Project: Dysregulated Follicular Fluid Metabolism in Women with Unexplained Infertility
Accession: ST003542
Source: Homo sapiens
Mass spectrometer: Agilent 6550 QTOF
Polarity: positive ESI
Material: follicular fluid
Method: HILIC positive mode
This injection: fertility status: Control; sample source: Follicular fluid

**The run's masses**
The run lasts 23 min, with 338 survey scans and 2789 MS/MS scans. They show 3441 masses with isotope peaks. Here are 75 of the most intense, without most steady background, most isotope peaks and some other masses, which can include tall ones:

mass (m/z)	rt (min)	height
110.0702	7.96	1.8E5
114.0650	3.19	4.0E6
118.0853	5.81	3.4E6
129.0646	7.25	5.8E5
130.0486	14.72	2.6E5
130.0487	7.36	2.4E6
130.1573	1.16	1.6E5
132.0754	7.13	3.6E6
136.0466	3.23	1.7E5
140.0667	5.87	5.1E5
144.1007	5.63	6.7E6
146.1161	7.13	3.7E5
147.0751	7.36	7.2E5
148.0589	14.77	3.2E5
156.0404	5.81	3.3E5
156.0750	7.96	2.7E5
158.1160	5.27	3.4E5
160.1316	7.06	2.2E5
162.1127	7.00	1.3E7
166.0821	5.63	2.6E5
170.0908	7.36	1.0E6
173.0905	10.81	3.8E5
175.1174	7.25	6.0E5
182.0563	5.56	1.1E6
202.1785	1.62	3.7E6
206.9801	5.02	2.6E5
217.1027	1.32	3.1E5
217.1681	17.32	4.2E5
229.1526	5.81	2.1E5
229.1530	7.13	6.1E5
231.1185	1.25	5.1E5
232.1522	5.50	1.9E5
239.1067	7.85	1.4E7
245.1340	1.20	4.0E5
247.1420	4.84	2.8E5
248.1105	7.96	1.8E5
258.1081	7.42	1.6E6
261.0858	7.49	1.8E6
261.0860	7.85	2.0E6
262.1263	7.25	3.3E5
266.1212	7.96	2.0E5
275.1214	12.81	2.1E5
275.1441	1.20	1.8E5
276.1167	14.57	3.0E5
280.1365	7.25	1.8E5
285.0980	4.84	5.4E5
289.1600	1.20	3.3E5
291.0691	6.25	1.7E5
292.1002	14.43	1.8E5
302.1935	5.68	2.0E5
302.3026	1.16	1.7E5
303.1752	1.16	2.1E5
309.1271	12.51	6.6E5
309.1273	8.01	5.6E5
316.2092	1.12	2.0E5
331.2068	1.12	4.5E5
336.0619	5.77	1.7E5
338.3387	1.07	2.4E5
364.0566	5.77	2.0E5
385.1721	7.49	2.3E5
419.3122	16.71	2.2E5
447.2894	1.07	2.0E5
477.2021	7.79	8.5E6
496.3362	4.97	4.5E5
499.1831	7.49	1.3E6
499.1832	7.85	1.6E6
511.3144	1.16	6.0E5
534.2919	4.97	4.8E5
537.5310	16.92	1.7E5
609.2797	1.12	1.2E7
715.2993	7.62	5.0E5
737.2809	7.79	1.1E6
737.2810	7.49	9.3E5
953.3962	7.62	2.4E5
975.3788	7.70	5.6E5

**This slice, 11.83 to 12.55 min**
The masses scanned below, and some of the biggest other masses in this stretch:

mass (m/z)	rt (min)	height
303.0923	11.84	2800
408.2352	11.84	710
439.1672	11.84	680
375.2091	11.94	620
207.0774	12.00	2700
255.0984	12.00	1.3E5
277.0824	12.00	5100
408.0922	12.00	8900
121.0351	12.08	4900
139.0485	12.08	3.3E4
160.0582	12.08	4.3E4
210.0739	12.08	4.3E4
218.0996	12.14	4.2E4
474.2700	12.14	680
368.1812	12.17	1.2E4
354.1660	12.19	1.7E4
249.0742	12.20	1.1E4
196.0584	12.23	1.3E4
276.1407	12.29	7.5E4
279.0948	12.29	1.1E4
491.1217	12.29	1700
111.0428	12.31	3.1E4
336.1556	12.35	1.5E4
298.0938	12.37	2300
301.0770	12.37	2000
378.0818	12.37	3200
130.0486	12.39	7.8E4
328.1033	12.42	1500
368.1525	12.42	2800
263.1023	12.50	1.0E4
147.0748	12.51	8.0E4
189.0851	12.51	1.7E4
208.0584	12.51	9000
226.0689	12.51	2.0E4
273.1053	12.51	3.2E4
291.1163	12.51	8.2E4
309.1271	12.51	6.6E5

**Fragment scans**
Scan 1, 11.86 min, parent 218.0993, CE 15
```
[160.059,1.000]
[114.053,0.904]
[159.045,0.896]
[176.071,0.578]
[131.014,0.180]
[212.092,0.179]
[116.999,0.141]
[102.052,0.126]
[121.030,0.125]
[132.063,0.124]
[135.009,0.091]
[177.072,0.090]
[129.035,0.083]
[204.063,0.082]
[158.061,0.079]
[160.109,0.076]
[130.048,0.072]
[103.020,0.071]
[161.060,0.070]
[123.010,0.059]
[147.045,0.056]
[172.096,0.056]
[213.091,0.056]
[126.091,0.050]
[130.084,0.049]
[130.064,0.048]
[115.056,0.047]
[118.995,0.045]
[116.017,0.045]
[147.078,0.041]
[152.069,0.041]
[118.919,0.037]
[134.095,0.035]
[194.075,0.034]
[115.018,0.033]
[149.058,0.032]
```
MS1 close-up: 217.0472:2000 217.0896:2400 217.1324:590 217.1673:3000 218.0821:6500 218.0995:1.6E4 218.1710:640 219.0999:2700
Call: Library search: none. No confident formula. Fragments with one fitting formula: 114.053 C5H8NO2+.

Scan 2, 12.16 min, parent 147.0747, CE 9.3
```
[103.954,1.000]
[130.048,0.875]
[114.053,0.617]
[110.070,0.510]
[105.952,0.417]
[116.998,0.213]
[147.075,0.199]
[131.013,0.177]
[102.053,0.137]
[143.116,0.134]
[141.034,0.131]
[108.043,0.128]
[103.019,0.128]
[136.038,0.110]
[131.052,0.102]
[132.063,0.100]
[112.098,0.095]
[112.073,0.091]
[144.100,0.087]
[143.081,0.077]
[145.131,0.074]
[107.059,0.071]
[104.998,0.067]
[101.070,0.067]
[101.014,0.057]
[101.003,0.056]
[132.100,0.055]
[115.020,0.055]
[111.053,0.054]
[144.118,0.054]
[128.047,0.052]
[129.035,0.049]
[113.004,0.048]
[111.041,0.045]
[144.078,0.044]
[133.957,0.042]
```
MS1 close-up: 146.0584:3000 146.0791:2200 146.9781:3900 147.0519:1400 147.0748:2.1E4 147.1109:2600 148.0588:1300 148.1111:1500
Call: Ion formula probably C5H11N2O3+. The call may need more than this one scan. Much of the strong signal is not assigned to this ion.

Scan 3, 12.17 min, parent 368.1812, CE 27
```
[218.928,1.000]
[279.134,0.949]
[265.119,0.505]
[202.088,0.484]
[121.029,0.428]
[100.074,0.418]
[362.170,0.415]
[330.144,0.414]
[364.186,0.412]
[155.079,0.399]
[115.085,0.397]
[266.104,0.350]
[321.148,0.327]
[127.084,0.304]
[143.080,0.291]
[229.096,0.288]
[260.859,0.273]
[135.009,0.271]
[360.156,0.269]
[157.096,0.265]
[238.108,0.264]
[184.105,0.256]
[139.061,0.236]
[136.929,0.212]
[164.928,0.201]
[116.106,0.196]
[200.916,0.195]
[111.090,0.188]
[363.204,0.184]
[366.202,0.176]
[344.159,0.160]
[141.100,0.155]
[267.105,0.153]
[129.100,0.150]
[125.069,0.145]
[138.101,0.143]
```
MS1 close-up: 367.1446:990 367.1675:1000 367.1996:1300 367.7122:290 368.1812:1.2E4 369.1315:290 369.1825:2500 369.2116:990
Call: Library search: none. No confident formula. Fragments with one fitting formula: 143.080 C6H11N2O2+, 138.101 C7H12N3+.

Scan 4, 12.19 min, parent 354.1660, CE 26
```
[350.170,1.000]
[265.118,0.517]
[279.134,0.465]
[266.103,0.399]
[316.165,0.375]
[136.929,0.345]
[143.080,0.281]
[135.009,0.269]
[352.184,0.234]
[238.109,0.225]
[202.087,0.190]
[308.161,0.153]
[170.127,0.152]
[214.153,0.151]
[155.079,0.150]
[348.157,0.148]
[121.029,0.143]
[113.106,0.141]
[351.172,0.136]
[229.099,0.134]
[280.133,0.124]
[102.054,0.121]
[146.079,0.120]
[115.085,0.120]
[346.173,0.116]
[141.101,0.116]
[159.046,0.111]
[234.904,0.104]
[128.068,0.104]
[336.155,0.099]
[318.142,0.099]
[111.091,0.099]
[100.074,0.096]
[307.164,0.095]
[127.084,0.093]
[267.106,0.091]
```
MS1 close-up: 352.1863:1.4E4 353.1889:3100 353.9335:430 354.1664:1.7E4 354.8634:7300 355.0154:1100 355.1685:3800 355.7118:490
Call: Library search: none. No confident formula. Precursor loses CH2O2 to 308.161, C2H5NO2 to 279.134. Fragments with one fitting formula: 170.127 C8H16N3O+, 146.079 C6H12NO3+, 143.080 C6H11N2O2+, 141.101 C7H13N2O+, 113.106 C6H13N2+, 111.091 C6H11N2+, 102.054 C4H8NO2+.

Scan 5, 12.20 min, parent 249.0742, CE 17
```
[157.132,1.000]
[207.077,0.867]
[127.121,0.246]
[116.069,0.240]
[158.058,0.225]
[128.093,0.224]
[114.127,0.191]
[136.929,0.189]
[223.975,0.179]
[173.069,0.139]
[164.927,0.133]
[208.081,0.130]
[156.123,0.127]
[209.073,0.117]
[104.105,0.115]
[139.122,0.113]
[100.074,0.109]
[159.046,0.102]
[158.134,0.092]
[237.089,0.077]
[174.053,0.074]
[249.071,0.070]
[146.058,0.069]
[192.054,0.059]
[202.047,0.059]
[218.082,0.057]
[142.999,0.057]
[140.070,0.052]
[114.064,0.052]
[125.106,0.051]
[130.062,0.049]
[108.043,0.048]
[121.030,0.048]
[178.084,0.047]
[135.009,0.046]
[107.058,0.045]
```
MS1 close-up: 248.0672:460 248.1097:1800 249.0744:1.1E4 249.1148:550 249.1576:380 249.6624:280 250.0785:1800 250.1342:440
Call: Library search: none. No confident formula. Fragments with one fitting formula: 140.070 C7H10NO2+, 116.069 C5H10NO2+, 114.064 C4H8N3O+, 104.105 C5H14NO+.

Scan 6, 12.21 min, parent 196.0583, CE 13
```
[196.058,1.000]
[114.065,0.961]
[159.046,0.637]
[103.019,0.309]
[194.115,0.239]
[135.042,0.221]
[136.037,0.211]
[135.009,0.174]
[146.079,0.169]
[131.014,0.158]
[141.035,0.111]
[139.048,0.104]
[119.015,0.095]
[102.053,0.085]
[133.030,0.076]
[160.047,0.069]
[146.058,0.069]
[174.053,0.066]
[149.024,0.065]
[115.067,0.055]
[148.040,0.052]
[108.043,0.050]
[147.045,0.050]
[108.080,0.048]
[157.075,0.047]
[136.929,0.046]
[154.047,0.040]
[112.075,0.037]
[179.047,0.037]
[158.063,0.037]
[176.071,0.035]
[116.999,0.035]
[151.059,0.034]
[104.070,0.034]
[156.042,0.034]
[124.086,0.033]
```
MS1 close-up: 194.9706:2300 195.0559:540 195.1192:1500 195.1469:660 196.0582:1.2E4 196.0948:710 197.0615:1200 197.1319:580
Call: Ion formula probably C9H10NO4+. The call may need more than this one scan. Much of the strong signal is not assigned to this ion.

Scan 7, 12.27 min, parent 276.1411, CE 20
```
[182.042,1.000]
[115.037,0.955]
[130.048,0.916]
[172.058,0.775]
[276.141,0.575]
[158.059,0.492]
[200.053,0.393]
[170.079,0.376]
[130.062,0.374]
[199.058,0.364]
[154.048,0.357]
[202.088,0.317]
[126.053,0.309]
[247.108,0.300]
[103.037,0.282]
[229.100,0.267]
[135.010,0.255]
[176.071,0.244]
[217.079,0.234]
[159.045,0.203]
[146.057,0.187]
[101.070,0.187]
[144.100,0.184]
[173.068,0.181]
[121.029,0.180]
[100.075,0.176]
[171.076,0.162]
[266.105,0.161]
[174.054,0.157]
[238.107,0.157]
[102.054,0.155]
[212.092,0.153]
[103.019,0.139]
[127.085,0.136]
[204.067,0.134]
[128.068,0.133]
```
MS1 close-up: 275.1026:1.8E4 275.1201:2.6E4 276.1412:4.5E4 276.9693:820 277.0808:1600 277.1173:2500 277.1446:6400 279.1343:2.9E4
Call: Ion formula probably C12H22NO6+. The call may need more than this one scan.

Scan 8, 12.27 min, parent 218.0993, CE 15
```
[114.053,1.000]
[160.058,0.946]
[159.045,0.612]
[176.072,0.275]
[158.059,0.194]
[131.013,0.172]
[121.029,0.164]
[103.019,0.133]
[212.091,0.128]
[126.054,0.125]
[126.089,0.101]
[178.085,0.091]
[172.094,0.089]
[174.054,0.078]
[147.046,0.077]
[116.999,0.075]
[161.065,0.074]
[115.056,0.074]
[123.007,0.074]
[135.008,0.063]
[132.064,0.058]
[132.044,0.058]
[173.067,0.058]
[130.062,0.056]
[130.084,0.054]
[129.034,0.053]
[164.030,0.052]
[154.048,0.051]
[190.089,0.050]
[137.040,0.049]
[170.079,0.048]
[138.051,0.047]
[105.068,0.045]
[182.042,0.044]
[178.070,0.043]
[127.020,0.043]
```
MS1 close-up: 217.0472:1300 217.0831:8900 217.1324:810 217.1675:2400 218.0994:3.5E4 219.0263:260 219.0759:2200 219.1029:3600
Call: Likely formula C9H15NO5 ([M+H]+, ion C9H16NO5+). Estimated probability 0.91.
Peak formulas, by exact mass: 178.070 C6H12NO5+ loss of C3H4 | 170.079 C8H12NO3+ loss of CH4O2 | 160.058 C6H10NO4+ loss of C3H6O | 132.064 C5H10NO3+ loss of C4H6O2 | 132.044 C8H6NO+ | 126.054 C6H8NO2+ loss of C3H8O3 | 114.053 C5H8NO2+ loss of C4H8O3
Structure candidates for C9H15NO5 [M+H]+, most likely first: CC(=O)CC(C)NC(CC(=O)O)C(=O)O 0.18 | other 0.82

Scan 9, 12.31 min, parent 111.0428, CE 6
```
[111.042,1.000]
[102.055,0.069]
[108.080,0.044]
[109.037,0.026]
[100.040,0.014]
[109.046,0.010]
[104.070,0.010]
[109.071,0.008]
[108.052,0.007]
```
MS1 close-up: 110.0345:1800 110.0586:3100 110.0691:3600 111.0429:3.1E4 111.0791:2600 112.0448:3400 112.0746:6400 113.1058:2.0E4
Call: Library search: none. No confident formula.

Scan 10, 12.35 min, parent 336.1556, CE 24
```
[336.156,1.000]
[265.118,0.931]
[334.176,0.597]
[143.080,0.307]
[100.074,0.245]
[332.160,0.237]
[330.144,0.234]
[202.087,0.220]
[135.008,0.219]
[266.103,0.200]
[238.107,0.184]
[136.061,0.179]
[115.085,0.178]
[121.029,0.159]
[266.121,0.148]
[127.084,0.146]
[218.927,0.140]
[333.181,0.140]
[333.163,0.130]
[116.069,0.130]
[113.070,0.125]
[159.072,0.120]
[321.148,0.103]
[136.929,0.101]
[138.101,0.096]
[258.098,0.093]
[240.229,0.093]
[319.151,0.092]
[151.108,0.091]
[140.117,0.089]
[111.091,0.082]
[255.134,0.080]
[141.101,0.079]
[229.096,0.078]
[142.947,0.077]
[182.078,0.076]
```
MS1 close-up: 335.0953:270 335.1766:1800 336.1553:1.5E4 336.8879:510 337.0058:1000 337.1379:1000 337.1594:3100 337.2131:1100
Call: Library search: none. No confident formula. Fragments with one fitting formula: 143.080 C6H11N2O2+, 140.117 C7H14N3+, 116.069 C5H10NO2+, 115.085 C5H11N2O+, 113.070 C5H9N2O+, 111.091 C6H11N2+.

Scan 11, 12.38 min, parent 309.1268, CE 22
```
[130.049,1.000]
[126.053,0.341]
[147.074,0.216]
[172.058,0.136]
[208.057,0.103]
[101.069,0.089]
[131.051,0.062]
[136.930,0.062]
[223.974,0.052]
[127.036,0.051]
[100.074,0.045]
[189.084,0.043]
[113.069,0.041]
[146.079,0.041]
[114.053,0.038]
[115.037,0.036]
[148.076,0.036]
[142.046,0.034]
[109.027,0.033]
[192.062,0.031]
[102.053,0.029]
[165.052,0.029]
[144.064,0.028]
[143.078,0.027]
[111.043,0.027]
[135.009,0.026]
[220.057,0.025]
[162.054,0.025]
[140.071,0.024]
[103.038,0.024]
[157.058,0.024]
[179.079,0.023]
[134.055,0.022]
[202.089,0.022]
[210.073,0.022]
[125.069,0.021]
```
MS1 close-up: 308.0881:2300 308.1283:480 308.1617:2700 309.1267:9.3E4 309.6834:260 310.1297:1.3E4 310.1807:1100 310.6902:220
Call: Likely formula C11H20N2O8 ([M+H]+, ion C11H21N2O8+). Estimated probability 0.96. Likely class: Carboxylic acids and derivatives.
Peak formulas, by exact mass: 172.058 C7H10NO4+ loss of C4H11NO4 | 147.074 C5H11N2O3+ loss of C6H10O5 | 146.079 C6H12NO3+ loss of C5H9NO5 | 130.049 C5H8NO3+ loss of C6H13NO5 | 126.053 C6H8NO2+ loss of C5H13NO6 | 101.069 C4H9N2O+ | 100.074 C5H10NO+
Structure candidates for C11H20N2O8 [M+H]+, most likely first: NC(=O)CCC(NC1OC(CO)C(O)C(O)C1O)C(=O)O 0.18 | NC(=O)CCC(NC(C=O)C(O)C(O)C(O)CO)C(=O)O (in silico) 0.03 | other 0.79

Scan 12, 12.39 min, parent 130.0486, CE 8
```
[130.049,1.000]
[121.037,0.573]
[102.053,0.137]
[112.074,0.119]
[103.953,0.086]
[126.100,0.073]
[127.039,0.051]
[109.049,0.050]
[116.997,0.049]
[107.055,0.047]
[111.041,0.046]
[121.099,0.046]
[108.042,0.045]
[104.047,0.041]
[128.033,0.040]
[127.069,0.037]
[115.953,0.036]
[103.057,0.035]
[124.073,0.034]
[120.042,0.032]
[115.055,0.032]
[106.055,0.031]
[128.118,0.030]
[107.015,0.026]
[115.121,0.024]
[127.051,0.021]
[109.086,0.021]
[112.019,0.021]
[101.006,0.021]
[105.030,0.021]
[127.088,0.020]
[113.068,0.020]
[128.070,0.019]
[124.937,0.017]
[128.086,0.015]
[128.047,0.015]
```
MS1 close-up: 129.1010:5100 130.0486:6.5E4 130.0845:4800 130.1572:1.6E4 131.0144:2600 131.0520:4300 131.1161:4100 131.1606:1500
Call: Ion formula probably C5H8NO3+.

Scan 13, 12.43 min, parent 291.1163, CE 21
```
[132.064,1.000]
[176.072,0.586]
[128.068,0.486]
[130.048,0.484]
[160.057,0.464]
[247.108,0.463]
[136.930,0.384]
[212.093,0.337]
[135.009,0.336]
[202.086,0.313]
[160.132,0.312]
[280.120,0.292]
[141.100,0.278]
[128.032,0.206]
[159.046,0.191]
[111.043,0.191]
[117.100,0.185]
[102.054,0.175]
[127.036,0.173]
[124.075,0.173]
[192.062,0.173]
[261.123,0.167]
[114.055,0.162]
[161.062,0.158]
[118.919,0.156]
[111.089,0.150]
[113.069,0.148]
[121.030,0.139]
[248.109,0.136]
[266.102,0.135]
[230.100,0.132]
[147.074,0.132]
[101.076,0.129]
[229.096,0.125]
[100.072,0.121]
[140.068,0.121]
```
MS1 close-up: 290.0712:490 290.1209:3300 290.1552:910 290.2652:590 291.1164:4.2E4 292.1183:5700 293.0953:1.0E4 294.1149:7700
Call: Ion formula C11H19N2O7+; adduct and structure open. This ion alone may not settle the call.

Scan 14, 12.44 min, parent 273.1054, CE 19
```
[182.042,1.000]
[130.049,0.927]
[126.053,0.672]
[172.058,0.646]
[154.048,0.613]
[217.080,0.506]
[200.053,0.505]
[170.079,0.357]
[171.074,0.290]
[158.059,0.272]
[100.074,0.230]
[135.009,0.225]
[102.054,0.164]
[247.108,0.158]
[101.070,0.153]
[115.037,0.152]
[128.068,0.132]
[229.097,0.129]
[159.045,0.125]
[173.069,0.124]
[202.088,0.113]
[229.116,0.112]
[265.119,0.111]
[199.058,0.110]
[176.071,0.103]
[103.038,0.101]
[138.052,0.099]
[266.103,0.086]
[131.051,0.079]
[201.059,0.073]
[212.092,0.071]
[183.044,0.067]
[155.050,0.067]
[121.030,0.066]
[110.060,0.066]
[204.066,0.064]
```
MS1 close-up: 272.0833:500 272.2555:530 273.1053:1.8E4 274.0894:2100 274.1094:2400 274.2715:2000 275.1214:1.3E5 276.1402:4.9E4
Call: Ion formula C11H17N2O6+; adduct and structure open. Possibly formed in the source. Estimated probability 0.96.
Peak formulas, by exact mass: 229.116 C10H17N2O4+ loss of CO2 | 217.080 C8H13N2O5+ loss of C3H4O | 200.053 C8H10NO5+ loss of C3H7NO | 199.058 C9H11O5+ loss of C2H6N2O | 182.042 C8H8NO4+ loss of C3H9NO2 | 173.069 C10H9N2O+ | 172.058 C7H10NO4+ loss of C4H7NO2 | 171.074 C7H11N2O3+ loss of C4H6O3 | 170.079 C8H12NO3+ loss of C3H5NO3 | 158.059 C10H8NO+ | 154.048 C7H8NO3+ loss of C4H9NO3 | 130.049 C5H8NO3+ loss of C6H9NO3 | 126.053 C6H8NO2+ loss of C5H9NO4 | 110.060 C6H8NO+ loss of C5H9NO5 | 103.038 C4H7O3+ loss of C7H10N2O3 | 102.054 C4H8NO2+ loss of C7H9NO4 | 101.070 C4H9N2O+ loss of C7H8O5 | 100.074 C5H10NO+ loss of C6H7NO5

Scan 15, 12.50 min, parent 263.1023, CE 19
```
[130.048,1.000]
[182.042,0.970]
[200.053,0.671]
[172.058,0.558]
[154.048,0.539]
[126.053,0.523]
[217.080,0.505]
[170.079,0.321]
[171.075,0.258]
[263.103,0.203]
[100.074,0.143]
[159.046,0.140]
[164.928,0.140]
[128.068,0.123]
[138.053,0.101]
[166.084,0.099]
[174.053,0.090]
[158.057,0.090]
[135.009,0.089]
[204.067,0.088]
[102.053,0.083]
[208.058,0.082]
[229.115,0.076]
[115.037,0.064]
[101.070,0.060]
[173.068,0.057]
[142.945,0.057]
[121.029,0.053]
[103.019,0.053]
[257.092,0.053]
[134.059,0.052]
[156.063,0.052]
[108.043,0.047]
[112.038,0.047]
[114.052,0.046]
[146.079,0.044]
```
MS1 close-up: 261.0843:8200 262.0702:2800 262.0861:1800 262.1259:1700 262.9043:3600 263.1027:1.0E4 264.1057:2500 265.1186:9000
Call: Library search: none. No confident formula. Fragments with one fitting formula: 171.075 C7H11N2O3+, 130.048 C5H8NO3+, 115.037 C5H7O3+, 101.070 C4H9N2O+.

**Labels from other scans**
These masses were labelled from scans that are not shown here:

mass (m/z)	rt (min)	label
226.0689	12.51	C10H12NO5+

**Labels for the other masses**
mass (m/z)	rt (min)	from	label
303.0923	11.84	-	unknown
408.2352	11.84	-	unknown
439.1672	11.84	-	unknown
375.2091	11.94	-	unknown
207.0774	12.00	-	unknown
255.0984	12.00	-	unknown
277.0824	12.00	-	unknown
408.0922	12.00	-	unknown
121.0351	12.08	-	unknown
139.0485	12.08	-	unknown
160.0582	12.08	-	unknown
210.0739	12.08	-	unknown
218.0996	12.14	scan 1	unknown
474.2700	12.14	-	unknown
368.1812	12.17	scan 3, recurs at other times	unknown (perhaps background, or a peak's tail)
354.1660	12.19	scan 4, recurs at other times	unknown (perhaps background, or a peak's tail)
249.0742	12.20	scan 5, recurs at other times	unknown (perhaps background, or a peak's tail)
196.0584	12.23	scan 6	tentatively C9H10NO4+ (the spectrum may be mixed)
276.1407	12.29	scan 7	tentatively C12H22NO6+
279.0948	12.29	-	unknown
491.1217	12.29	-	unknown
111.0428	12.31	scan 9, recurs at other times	unknown (perhaps background, or a peak's tail)
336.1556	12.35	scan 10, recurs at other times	unknown (perhaps background, or a peak's tail)
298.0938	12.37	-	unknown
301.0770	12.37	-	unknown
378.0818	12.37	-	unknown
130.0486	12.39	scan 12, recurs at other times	tentatively C5H8NO3+ (perhaps background, or a peak's tail)
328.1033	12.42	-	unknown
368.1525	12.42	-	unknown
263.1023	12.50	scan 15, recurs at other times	unknown (perhaps background, or a peak's tail)
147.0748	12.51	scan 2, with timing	C5H11N2O3+, probably an in-source fragment of the molecule that gives 309.1271 (C11H20N2O8)
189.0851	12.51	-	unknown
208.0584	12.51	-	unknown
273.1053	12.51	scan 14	probably C11H17N2O6+
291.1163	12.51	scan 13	probably C11H19N2O7+
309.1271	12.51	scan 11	probably C11H20N2O8 [M+H]+

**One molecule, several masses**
- At 12.51 min, 2 masses probably come from one molecule, C11H20N2O8: 309.1271 [M+H]+ and 147.0748 fragment.